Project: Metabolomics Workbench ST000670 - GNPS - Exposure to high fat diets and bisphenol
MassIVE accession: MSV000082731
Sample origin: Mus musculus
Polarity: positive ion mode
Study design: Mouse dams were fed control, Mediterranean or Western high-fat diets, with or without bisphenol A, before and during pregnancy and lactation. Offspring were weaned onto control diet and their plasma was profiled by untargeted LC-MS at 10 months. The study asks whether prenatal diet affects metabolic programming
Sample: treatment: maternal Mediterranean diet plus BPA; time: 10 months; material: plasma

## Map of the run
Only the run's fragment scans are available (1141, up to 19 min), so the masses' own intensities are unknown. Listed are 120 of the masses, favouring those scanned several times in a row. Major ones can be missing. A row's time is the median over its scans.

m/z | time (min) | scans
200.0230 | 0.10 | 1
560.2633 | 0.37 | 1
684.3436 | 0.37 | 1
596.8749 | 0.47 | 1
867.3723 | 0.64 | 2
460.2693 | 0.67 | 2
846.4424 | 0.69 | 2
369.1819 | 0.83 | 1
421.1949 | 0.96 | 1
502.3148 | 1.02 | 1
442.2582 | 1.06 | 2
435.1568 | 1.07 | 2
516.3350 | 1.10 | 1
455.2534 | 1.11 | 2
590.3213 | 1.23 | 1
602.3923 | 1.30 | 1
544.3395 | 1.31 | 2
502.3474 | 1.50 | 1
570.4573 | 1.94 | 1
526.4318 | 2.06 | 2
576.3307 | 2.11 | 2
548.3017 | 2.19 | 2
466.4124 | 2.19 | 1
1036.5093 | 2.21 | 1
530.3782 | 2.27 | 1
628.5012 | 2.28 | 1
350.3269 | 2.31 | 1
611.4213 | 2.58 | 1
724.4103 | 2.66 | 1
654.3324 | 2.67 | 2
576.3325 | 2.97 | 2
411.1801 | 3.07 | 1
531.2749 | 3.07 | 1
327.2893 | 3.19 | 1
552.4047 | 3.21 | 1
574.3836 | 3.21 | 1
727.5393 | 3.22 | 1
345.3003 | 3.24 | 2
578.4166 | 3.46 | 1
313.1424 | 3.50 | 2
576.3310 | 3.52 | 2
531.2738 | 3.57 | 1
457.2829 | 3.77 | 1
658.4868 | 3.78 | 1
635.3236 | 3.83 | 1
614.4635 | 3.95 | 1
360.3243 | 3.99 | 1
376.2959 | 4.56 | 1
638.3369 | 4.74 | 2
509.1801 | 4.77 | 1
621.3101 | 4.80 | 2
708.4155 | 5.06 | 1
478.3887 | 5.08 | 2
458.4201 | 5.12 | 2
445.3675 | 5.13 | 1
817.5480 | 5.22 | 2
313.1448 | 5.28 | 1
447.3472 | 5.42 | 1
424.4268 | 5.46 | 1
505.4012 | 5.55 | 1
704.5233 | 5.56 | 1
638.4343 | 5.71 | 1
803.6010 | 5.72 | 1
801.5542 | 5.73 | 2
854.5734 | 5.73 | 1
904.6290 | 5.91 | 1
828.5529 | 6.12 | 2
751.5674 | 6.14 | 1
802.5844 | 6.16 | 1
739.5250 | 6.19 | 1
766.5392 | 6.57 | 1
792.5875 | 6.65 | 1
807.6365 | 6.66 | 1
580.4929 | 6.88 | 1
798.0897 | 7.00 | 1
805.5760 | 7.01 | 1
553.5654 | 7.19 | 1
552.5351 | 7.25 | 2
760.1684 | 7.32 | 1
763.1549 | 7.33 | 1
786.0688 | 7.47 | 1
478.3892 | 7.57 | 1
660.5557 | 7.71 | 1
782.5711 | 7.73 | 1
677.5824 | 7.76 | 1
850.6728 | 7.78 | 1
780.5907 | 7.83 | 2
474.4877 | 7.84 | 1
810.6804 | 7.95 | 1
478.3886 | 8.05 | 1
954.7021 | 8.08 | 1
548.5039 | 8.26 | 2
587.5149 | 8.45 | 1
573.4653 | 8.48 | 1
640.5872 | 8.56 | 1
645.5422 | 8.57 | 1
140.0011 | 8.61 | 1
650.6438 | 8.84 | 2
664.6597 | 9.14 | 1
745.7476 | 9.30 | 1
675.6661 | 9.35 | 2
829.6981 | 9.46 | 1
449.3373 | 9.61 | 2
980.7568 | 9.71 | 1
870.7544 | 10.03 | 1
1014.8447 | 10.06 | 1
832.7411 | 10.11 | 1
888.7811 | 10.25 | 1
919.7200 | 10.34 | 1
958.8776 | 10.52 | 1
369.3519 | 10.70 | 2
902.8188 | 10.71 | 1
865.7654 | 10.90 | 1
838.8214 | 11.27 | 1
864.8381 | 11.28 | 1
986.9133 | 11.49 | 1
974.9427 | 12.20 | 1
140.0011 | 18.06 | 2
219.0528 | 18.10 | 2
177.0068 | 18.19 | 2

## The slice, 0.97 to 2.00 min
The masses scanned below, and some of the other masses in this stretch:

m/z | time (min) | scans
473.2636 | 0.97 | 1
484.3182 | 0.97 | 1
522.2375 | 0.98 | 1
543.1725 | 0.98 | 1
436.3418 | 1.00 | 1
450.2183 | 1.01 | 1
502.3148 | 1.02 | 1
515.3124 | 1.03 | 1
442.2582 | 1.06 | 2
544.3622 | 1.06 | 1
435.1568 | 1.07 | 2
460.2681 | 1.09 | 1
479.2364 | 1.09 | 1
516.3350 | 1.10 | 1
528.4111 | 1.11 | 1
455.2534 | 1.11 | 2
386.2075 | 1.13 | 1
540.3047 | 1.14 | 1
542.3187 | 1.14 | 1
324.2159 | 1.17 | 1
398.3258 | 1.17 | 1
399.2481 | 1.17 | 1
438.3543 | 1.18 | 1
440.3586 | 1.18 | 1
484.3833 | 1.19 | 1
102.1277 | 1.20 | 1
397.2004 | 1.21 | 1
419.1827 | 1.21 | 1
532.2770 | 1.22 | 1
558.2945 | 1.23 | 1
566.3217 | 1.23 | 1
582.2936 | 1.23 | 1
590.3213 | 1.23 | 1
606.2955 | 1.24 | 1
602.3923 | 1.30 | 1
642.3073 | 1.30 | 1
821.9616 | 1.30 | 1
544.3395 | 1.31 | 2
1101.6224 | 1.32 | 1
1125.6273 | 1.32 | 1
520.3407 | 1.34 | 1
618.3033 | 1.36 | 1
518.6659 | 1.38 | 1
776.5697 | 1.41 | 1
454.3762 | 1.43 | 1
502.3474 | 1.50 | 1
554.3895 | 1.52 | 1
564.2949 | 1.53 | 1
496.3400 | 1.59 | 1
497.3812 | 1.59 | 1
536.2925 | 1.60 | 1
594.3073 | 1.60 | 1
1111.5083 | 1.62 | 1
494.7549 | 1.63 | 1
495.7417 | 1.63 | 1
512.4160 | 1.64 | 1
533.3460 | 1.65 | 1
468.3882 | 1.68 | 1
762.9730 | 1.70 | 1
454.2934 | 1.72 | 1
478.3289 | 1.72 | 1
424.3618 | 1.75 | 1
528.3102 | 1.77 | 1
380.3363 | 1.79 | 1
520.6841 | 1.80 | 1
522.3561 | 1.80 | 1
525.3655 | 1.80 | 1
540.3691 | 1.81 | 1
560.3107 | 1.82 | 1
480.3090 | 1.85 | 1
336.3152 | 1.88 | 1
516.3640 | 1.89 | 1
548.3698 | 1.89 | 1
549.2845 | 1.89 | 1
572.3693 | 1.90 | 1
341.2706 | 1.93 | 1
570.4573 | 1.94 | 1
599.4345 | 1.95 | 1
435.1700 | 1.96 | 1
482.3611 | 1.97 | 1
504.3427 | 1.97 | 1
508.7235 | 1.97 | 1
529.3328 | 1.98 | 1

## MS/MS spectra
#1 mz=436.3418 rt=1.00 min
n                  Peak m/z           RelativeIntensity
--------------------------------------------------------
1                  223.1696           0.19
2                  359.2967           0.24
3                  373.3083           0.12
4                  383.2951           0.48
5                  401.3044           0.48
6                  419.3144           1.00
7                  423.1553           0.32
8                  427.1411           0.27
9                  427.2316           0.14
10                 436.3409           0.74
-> Tentative composition C26H46NO4+. (p = 0.87).
Peak assignments: m/z 223.1696 C14H23O2+; m/z 359.2967 C24H39O2+ (C2H7NO2 lost); m/z 373.3083 C25H41O2+ (CH5NO2 lost); m/z 383.2951 C26H39O2+ (2 H2O + NH3 lost); m/z 401.3044 C26H41O3+ (H2O + NH3 lost); m/z 419.3144 C26H43O4+ (NH3 lost); m/z 436.3409 precursor

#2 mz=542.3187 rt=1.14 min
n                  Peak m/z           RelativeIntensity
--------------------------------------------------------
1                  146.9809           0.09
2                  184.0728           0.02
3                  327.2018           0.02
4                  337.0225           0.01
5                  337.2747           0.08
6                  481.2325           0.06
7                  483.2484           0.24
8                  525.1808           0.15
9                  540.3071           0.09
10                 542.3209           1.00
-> Tentative composition C26H50NNaO7P+. This scan alone may not settle the call. (p = 0.66).
Peak assignments: m/z 146.9809 C2H5NaO4P+; m/z 337.2747 C21H37O3+; m/z 483.2484 C23H41NaO7P+ (C3H9N lost); m/z 542.3209 precursor

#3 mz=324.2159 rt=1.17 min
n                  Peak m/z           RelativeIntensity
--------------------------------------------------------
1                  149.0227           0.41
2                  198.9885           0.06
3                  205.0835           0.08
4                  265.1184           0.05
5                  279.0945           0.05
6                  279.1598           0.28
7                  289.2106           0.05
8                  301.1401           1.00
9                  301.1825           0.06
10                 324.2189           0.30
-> Tentative composition C18H30NO4+. Some main peaks are unassigned, so the spectrum may be mixed.

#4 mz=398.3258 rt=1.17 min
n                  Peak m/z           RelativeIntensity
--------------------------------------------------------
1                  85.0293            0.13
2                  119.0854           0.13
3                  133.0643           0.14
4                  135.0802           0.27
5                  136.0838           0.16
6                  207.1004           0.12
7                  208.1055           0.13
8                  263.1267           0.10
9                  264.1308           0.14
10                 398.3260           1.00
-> Tentative composition C23H44NO4+.

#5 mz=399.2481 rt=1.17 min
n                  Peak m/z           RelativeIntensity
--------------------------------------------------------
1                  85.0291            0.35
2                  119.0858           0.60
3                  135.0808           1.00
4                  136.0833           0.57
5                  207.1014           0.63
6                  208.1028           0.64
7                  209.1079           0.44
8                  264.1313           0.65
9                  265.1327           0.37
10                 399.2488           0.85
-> Tentative composition C18H40O7P+. This scan alone may not settle the call.

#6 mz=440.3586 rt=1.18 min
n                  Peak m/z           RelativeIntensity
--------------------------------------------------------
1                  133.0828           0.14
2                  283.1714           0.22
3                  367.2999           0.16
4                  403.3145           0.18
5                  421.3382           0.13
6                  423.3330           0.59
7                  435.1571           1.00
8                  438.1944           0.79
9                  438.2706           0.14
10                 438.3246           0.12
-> Precursor loses NH3 to 423.3330. No formula scored well. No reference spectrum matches.

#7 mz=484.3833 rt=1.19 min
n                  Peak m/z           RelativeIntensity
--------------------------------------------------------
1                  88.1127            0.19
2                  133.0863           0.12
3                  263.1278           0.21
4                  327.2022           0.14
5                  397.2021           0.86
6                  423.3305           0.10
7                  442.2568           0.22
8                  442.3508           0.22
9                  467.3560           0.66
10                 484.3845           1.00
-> Tentative composition C24H54NO8+.

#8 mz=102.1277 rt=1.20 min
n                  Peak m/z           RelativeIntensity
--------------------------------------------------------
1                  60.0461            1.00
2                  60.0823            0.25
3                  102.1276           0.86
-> Tentative composition C6H16N+.

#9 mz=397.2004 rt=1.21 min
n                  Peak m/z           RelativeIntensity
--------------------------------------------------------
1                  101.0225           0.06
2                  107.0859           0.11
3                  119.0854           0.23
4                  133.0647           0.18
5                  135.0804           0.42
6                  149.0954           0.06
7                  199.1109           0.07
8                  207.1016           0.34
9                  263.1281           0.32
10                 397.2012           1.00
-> Tentative composition C24H29O5+. (p = 0.58).
Candidates for C24H30O6 [M+H-H2O]+, with the chance of each: Dimethyldibenzylidene sorbitol, Cc1ccc(C2OC3COC(c4ccc(C)c(C)c4)OC3C(C(O)CO)O2)cc1C (10%); Cc1cc(C)cc(C2OC3COC(c4cc(C)cc(C)c4)OC3C(C(O)CO)O2)c1 (3%); not listed (87%)
Peak assignments: m/z 101.0225 C4H5O3+; m/z 107.0859 C8H11+; m/z 119.0854 C9H11+; m/z 133.0647 C9H9O+; m/z 135.0804 C9H11O+; m/z 149.0954 C10H13O+; m/z 199.1109 C14H15O+; m/z 207.1016 C12H15O3+; m/z 263.1281 C15H19O4+; m/z 397.2012 precursor

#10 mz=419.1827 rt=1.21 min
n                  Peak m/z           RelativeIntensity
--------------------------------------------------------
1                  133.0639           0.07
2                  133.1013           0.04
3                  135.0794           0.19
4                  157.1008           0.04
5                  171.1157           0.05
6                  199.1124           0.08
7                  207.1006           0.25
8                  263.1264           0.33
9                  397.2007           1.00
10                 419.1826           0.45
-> Tentative composition C24H28NaO5+.

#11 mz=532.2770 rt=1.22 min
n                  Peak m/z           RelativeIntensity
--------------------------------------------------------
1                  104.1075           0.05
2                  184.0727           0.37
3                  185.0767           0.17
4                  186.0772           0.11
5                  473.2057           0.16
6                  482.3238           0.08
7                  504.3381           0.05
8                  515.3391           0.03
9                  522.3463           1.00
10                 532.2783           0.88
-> Precursor loses C3H9N to 473.2057. Small ions: 104.1075 C5H14NO+. No formula scored well. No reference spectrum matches.

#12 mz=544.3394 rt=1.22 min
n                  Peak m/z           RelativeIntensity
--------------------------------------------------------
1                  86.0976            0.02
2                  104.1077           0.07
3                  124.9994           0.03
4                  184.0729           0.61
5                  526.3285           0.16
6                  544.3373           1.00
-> Fragments are those of a lysophosphatidylcholine. Mass fits LPC 20:4, C28H50NO7P, as [M+H]+.
Peak assignments: m/z 104.1077 C5H14NO+; m/z 124.9994 C2H6O4P+; m/z 184.0729 C5H15NO4P+; m/z 526.3285 C28H49NO6P+ (H2O lost); m/z 544.3373 precursor

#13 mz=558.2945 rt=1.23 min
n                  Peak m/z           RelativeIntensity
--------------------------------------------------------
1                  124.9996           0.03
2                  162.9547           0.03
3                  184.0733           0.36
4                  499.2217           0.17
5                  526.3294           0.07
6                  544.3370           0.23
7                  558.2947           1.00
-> Tentatively the lipid LPC 18:2 (C26H50NO7P, [M+K]+). (p = 0.60).
Peak assignments: m/z 162.9547 C2H5KO4P+; m/z 499.2217 C23H41KO7P+ (C3H9N lost); m/z 558.2947 precursor

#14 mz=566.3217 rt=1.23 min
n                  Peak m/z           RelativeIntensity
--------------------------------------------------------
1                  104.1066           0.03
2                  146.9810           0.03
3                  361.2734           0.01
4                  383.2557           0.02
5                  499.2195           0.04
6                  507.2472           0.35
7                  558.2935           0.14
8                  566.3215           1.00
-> Elutes with scan 12, and together they fit one molecule, C28H50NO7P, as [M+H]+ there and [M+Na]+ here. The ion is then C28H50NNaO7P+.
Peak assignments: m/z 104.1066 C5H14NO+; m/z 146.9810 C2H5NaO4P+; m/z 507.2472 C25H41NaO7P+ (C3H9N lost); m/z 566.3215 precursor

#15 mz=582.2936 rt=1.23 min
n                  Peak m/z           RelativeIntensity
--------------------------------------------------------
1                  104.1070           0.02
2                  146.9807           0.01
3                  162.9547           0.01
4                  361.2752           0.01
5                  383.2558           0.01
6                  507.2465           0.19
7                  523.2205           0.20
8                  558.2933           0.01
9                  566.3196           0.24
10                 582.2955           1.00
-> Comes out with scan 12, and the two masses fit one molecule, C28H50NO7P, as [M+H]+ there and [M+K]+ here. The ion is then C28H50KNO7P+.

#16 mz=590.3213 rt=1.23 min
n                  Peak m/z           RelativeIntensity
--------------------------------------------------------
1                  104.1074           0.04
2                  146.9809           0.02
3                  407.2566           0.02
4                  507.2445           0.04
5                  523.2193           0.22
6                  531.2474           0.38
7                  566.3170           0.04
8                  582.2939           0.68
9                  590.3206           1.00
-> Composition C30H50NNaO7P+; not identified further.

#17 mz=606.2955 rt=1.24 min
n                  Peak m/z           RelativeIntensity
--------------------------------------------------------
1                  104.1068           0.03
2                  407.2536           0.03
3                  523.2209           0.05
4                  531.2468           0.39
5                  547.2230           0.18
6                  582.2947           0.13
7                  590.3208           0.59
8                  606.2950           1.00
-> Tentative composition C30H50KNO7P+. Another ion of the same compound would help confirm this.

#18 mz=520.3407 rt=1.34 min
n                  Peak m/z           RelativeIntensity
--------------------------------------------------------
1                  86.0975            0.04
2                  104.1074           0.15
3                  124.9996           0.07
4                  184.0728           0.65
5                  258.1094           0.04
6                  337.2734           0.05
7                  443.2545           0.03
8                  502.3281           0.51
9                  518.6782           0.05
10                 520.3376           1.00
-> [M+H]+ of LPC 18:2, C26H50NO7P (rule-based lipid annotation).
Peak assignments: m/z 86.0975 C5H12N+; m/z 104.1074 C5H14NO+; m/z 124.9996 C2H6O4P+; m/z 184.0728 C5H15NO4P+; m/z 258.1094 C8H21NO6P+; m/z 337.2734 C21H37O3+; m/z 443.2545 C23H40O6P+; m/z 502.3281 C26H49NO6P+ (H2O lost); m/z 520.3376 precursor

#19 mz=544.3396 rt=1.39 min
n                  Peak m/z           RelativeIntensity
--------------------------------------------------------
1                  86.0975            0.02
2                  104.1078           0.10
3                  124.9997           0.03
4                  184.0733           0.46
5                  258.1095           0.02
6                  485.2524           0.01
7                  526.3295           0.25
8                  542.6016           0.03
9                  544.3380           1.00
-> [M+H]+ of LPC 20:4, C28H50NO7P (rule-based lipid annotation).
Peak assignments: m/z 104.1078 C5H14NO+; m/z 124.9997 C2H6O4P+; m/z 184.0733 C5H15NO4P+; m/z 526.3295 C28H49NO6P+ (H2O lost); m/z 544.3380 precursor

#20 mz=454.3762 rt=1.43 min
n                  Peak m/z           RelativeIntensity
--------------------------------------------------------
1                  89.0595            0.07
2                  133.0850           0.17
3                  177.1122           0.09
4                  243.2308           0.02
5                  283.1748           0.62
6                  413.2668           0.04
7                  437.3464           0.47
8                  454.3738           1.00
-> [M+NH4]+ of C23H48O7; a weak lead is CCCCCCCCCCCOCCOCCOCCOCCOCCOCCO or something close to it. (p = 0.51).
Candidates for C23H48O7 [M+NH4]+, with the chance of each: CCCCCCCCCCCOCCOCCOCCOCCOCCOCCO (39%); CCCCCCCCCC(C)OCCOCCOCCOCCOCCOCCO (in silico) (3%); not listed (58%)
Peak assignments: m/z 89.0595 C4H9O2+; m/z 133.0850 C6H13O3+; m/z 177.1122 C8H17O4+; m/z 283.1748 C12H27O7+; m/z 437.3464 C23H49O7+ (NH3 lost); m/z 454.3738 precursor

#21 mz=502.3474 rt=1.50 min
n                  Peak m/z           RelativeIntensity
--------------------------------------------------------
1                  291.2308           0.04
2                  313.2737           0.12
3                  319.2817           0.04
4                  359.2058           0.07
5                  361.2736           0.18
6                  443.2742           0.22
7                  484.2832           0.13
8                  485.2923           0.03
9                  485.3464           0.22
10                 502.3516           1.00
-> Precursor loses C3H9N to 443.2742. No formula scored well. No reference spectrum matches.

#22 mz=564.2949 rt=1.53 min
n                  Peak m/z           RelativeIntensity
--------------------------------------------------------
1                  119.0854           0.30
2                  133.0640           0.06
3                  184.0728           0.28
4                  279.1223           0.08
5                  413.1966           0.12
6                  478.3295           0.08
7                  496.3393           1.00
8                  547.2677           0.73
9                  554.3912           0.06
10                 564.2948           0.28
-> Precursor loses NH3 to 547.2677. Small ions: 119.0854 C9H11+. No formula scored well. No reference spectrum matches.

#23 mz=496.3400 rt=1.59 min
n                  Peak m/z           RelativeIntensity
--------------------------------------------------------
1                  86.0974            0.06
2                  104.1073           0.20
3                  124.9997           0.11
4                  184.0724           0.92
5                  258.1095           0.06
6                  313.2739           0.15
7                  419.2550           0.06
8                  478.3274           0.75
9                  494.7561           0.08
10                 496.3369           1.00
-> lysophosphatidylcholine; LPC 16:0; C24H50NO7P; [M+H]+.
Peak assignments: m/z 86.0974 C5H12N+; m/z 104.1073 C5H14NO+; m/z 124.9997 C2H6O4P+; m/z 184.0724 C5H15NO4P+; m/z 258.1095 C8H21NO6P+; m/z 313.2739 C19H37O3+; m/z 419.2550 C21H40O6P+; m/z 478.3274 C24H49NO6P+ (H2O lost); m/z 496.3369 precursor

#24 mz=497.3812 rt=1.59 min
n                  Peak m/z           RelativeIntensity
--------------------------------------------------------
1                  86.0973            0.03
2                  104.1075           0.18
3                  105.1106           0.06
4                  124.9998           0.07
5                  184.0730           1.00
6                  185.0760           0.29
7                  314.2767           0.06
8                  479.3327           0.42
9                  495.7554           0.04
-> Tentatively the lipid LPC O-17:0 (C25H54NO6P, [M+H]+). The selected precursor is its M+1 isotope peak. (p = 0.51)

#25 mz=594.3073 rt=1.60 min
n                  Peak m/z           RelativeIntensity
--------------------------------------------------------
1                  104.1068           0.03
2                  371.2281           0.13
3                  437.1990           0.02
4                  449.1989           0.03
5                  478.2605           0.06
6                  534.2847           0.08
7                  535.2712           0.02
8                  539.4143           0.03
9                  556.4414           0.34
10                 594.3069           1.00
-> Precursor loses C2H4O2 to 534.2847. Small ions: 104.1068 C5H14NO+. No formula scored well. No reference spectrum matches.

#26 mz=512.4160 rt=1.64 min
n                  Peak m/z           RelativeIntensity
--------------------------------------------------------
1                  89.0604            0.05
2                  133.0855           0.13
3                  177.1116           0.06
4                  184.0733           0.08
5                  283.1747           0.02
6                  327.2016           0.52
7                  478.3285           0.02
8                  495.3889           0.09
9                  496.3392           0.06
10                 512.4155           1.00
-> Likely formula C26H54O8 ([M+NH4]+, ion C26H58NO8+). (p = 0.98).
Candidates for C26H54O8 [M+NH4]+, with the chance of each: Dodecylheptaglycol, CCCCCCCCCCCCOCCOCCOCCOCCOCCOCCOCCO (24%); CCCCCCCCCCC(C)OCCOCCOCCOCCOCCOCCOCCO (in silico) (4%); CCCCCCCC(CCCC)OCCOCCOCCOCCOCCOCCOCCO (4%); not listed (68%)
Peak assignments: m/z 89.0604 C4H9O2+; m/z 133.0855 C6H13O3+; m/z 177.1116 C8H17O4+; m/z 327.2016 C14H31O8+; m/z 495.3889 C26H55O8+ (NH3 lost); m/z 512.4155 precursor

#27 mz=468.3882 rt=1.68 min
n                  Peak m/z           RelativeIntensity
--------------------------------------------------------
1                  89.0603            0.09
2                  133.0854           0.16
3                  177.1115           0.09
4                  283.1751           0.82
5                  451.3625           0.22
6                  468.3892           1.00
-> Likely formula C24H50O7 ([M+NH4]+, ion C24H54NO7+). (p = 0.98). Likely class: Organooxygen compounds.
Candidates for C24H50O7 [M+NH4]+, with the chance of each: Hexaethylene glycol monododecyl ether, CCCCCCCCCCCCOCCOCCOCCOCCOCCOCCO (45%); CCCCCCCCCCC(C)OCCOCCOCCOCCOCCOCCO (in silico) (4%); CCCCCCCC(CCCC)OCCOCCOCCOCCOCCOCCO (3%); not listed (48%)
Peak assignments: m/z 283.1751 C12H27O7+; m/z 451.3625 C24H51O7+ (NH3 lost); m/z 468.3892 precursor

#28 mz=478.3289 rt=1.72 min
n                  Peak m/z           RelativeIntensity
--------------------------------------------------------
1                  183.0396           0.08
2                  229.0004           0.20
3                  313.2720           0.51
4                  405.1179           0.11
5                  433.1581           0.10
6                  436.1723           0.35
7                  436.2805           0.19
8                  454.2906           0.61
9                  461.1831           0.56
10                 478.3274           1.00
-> Tentative composition C24H49NO6P+. The call may need more than this one scan.

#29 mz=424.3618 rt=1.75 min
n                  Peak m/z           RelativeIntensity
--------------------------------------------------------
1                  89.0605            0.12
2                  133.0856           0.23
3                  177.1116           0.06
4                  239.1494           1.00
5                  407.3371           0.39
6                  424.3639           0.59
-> Likely Laureth-5, CCCCCCCCCCCCOCCOCCOCCOCCOCCO or a close isomer (C22H46O6, [M+NH4]+). (p = 0.78).
Peak assignments: m/z 239.1494 C10H23O6+; m/z 407.3371 C22H47O6+ (NH3 lost); m/z 424.3639 precursor

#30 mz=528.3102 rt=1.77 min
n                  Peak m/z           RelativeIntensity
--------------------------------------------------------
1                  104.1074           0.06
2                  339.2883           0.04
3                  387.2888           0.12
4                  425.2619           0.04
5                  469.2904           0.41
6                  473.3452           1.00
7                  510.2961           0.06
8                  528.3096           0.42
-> Tentative composition C27H47NO7P+. This scan alone may not settle the call.

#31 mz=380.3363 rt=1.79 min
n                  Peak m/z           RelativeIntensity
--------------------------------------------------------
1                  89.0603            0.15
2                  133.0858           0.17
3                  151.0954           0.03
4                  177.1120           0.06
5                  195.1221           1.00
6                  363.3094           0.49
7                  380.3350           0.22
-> Likely 3,6,9,12-Tetraoxatetracosan-1-ol, CCCCCCCCCCCCOCCOCCOCCOCCO or a close isomer (C20H42O5, [M+NH4]+). (p = 0.79).
Peak assignments: m/z 195.1221 C8H19O5+; m/z 363.3094 C20H43O5+ (NH3 lost); m/z 380.3350 precursor

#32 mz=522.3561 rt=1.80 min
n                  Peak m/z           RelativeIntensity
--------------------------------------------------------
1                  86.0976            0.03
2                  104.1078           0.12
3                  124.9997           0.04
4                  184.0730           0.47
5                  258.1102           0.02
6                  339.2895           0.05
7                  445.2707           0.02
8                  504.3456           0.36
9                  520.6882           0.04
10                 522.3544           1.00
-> LPC 18:1, C26H52NO7P, [M+H]+; lysophosphatidylcholine by its class-specific fragments.
Peak assignments: m/z 104.1078 C5H14NO+; m/z 124.9997 C2H6O4P+; m/z 184.0730 C5H15NO4P+; m/z 258.1102 C8H21NO6P+; m/z 339.2895 C21H39O3+; m/z 504.3456 C26H51NO6P+ (H2O lost); m/z 522.3544 precursor

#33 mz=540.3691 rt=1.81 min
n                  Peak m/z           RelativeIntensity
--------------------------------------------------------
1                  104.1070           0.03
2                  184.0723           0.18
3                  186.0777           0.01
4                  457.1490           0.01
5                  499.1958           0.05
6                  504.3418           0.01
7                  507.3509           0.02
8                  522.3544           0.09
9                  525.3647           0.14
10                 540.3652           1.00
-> Tentatively the lipid LPC 18:0;O (C26H54NO8P, [M+H]+). (p = 0.77).
Peak assignments: m/z 104.1070 C5H14NO+; m/z 184.0723 C5H15NO4P+; m/z 504.3418 C26H51NO6P+ (2 H2O lost); m/z 522.3544 C26H53NO7P+ (H2O lost); m/z 540.3652 precursor

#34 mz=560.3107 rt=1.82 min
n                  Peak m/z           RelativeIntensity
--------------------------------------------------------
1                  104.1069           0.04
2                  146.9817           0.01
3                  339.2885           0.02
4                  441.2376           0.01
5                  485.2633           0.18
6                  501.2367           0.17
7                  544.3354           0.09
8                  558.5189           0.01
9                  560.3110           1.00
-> Comes out with scan 32, and the two masses fit one molecule, C26H52NO7P, as [M+H]+ there and [M+K]+ here. Likely the lipid LPC 18:1 (C26H52NO7P, [M+K]+). This scan alone may not settle the call. (p = 0.79).
Peak assignments: m/z 104.1069 C5H14NO+; m/z 339.2885 C21H39O3+; m/z 501.2367 C23H43KO7P+ (C3H9N lost); m/z 560.3110 precursor

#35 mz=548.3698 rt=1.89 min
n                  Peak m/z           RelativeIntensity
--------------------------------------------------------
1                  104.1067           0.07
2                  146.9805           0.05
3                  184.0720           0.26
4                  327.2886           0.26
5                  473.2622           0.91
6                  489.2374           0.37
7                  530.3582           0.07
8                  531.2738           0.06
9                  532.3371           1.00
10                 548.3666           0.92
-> Likely formula C28H54NO7P ([M+H]+, ion C28H55NO7P+). (p = 0.70).
Peak assignments: m/z 104.1067 C5H14NO+; m/z 327.2886 C20H39O3+; m/z 530.3582 C28H53NO6P+ (H2O lost); m/z 532.3371 C27H51NO7P+ (CH4 lost); m/z 548.3666 precursor

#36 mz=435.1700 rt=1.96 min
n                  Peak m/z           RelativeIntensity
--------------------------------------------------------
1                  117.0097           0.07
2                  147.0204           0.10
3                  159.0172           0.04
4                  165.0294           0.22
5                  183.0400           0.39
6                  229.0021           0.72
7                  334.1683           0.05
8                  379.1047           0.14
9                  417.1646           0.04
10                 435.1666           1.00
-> Tentative composition C24H29NaO4P+. May be an in-source fragment. (p = 0.77).
Peak assignments: m/z 159.0172 C4H9NaO3P+; m/z 165.0294 C3H11NaO4P+; m/z 229.0021 C10H7NaO3P+; m/z 379.1047 C20H21NaO4P+ (C4H8 lost); m/z 435.1666 precursor

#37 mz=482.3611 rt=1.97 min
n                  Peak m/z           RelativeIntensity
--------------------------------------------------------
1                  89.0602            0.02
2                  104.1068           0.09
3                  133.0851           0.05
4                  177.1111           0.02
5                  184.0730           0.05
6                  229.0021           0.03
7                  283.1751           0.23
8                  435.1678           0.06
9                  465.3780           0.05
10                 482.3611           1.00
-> Tentative composition C24H53NO6P+.

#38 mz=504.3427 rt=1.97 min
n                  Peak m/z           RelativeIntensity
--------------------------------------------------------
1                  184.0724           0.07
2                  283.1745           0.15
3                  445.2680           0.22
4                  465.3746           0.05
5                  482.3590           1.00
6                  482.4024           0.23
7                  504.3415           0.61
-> Tentative composition C24H52NNaO6P+. Some main peaks are unassigned, so the spectrum may be mixed.

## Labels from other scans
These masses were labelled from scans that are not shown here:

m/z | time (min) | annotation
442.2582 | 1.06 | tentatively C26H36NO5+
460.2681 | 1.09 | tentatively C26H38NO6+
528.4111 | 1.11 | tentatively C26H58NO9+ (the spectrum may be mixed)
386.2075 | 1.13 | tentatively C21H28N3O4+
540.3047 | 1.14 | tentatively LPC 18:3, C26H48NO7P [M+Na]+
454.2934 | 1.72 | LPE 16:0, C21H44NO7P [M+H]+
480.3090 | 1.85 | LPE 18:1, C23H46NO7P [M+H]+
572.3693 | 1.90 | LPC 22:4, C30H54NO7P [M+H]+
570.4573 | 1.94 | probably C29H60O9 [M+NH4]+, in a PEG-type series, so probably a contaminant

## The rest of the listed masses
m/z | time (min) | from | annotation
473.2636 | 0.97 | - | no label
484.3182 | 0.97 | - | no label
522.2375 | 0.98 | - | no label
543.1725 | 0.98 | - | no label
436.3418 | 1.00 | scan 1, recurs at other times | tentatively C26H46NO4+ (perhaps background, or a peak's tail)
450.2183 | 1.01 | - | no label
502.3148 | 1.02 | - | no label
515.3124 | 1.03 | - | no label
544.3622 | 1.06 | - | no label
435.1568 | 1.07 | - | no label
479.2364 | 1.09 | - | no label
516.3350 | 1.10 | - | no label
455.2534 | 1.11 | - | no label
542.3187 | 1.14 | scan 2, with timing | probably [M+Na]+ of the molecule that gives 558.2945 (tentatively LPC 18:2)
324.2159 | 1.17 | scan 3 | tentatively C18H30NO4+ (the spectrum may be mixed)
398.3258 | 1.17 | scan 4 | tentatively C23H44NO4+
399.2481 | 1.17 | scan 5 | tentatively C18H40O7P+
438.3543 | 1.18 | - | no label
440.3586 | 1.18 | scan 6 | no label
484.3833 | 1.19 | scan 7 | tentatively C24H54NO8+
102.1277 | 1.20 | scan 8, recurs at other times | tentatively C6H16N+ (perhaps background, or a peak's tail)
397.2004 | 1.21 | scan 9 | tentatively C24H29O5+
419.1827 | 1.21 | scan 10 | tentatively C24H28NaO5+
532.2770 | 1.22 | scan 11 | no label
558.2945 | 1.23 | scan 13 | tentatively LPC 18:2, C26H50NO7P [M+K]+
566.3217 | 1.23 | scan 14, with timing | probably [M+Na]+ of the molecule that gives 544.3395 (LPC 20:4)
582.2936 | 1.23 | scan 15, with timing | probably [M+K]+ of the molecule that gives 544.3395 (LPC 20:4)
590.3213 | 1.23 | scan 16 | probably C30H50NNaO7P+
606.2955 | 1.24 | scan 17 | tentatively C30H50KNO7P+
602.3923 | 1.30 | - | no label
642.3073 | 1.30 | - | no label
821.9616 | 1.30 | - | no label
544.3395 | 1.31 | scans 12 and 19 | LPC 20:4, C28H50NO7P [M+H]+
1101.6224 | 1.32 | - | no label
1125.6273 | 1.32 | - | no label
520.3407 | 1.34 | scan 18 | LPC 18:2, C26H50NO7P [M+H]+
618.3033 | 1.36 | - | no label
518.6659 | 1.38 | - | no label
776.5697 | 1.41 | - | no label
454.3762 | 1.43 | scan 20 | tentatively CCCCCCCCCCCOCCOCCOCCOCCOCCOCCO or an isomer, C23H48O7 [M+NH4]+, usually a lab contaminant
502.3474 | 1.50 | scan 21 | no label
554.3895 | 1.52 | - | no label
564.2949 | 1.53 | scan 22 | no label
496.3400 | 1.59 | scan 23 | LPC 16:0, C24H50NO7P [M+H]+
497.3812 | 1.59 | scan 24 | perhaps an isotope peak of C25H55NO6P+
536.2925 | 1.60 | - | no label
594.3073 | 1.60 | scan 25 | no label
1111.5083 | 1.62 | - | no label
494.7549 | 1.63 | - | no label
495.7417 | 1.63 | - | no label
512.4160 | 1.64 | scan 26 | probably C26H54O8 [M+NH4]+
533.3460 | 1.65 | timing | probably [M+K]+ of the molecule that gives 512.4160 (C26H54O8)
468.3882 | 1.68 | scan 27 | probably C24H50O7 [M+NH4]+
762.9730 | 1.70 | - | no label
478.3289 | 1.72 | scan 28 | tentatively C24H49NO6P+
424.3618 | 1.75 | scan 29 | likely Laureth-5 or an isomer, C22H46O6 [M+NH4]+, usually a lab contaminant
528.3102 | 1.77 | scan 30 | tentatively C27H47NO7P+
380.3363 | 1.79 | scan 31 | likely 3,6,9,12-Tetraoxatetracosan-1-ol or an isomer, C20H42O5 [M+NH4]+, usually a lab contaminant
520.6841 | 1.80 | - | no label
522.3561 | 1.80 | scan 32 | LPC 18:1, C26H52NO7P [M+H]+
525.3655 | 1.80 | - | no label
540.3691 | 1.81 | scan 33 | tentatively LPC 18:0;O, C26H54NO8P [M+H]+
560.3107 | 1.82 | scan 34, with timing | probably [M+K]+ of the molecule that gives 522.3561 (LPC 18:1)
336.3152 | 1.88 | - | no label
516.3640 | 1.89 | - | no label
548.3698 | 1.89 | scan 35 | probably C28H54NO7P [M+H]+
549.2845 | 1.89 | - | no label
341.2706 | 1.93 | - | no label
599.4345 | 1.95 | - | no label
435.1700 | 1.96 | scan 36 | tentatively C24H29NaO4P+
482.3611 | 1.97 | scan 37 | tentatively C24H53NO6P+
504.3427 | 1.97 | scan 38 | tentatively C24H52NNaO6P+ (the spectrum may be mixed)
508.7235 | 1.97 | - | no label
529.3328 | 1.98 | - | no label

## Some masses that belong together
- At 1.23 min, 2 masses probably come from one molecule, tentatively LPC 18:2 (C26H50NO7P): 558.2945 [M+K]+ and 542.3187 [M+Na]+.
- At 1.31 min, 3 masses probably come from one molecule, LPC 20:4 (C28H50NO7P): 544.3395 [M+H]+, 566.3217 [M+Na]+ and 582.2936 [M+K]+.
- At 1.64 min, 2 masses probably come from one molecule, C26H54O8: 512.4160 [M+NH4]+ and 533.3460 [M+K]+.
- At 1.80 min, 2 masses probably come from one molecule, LPC 18:1 (C26H52NO7P): 522.3561 [M+H]+ and 560.3107 [M+K]+.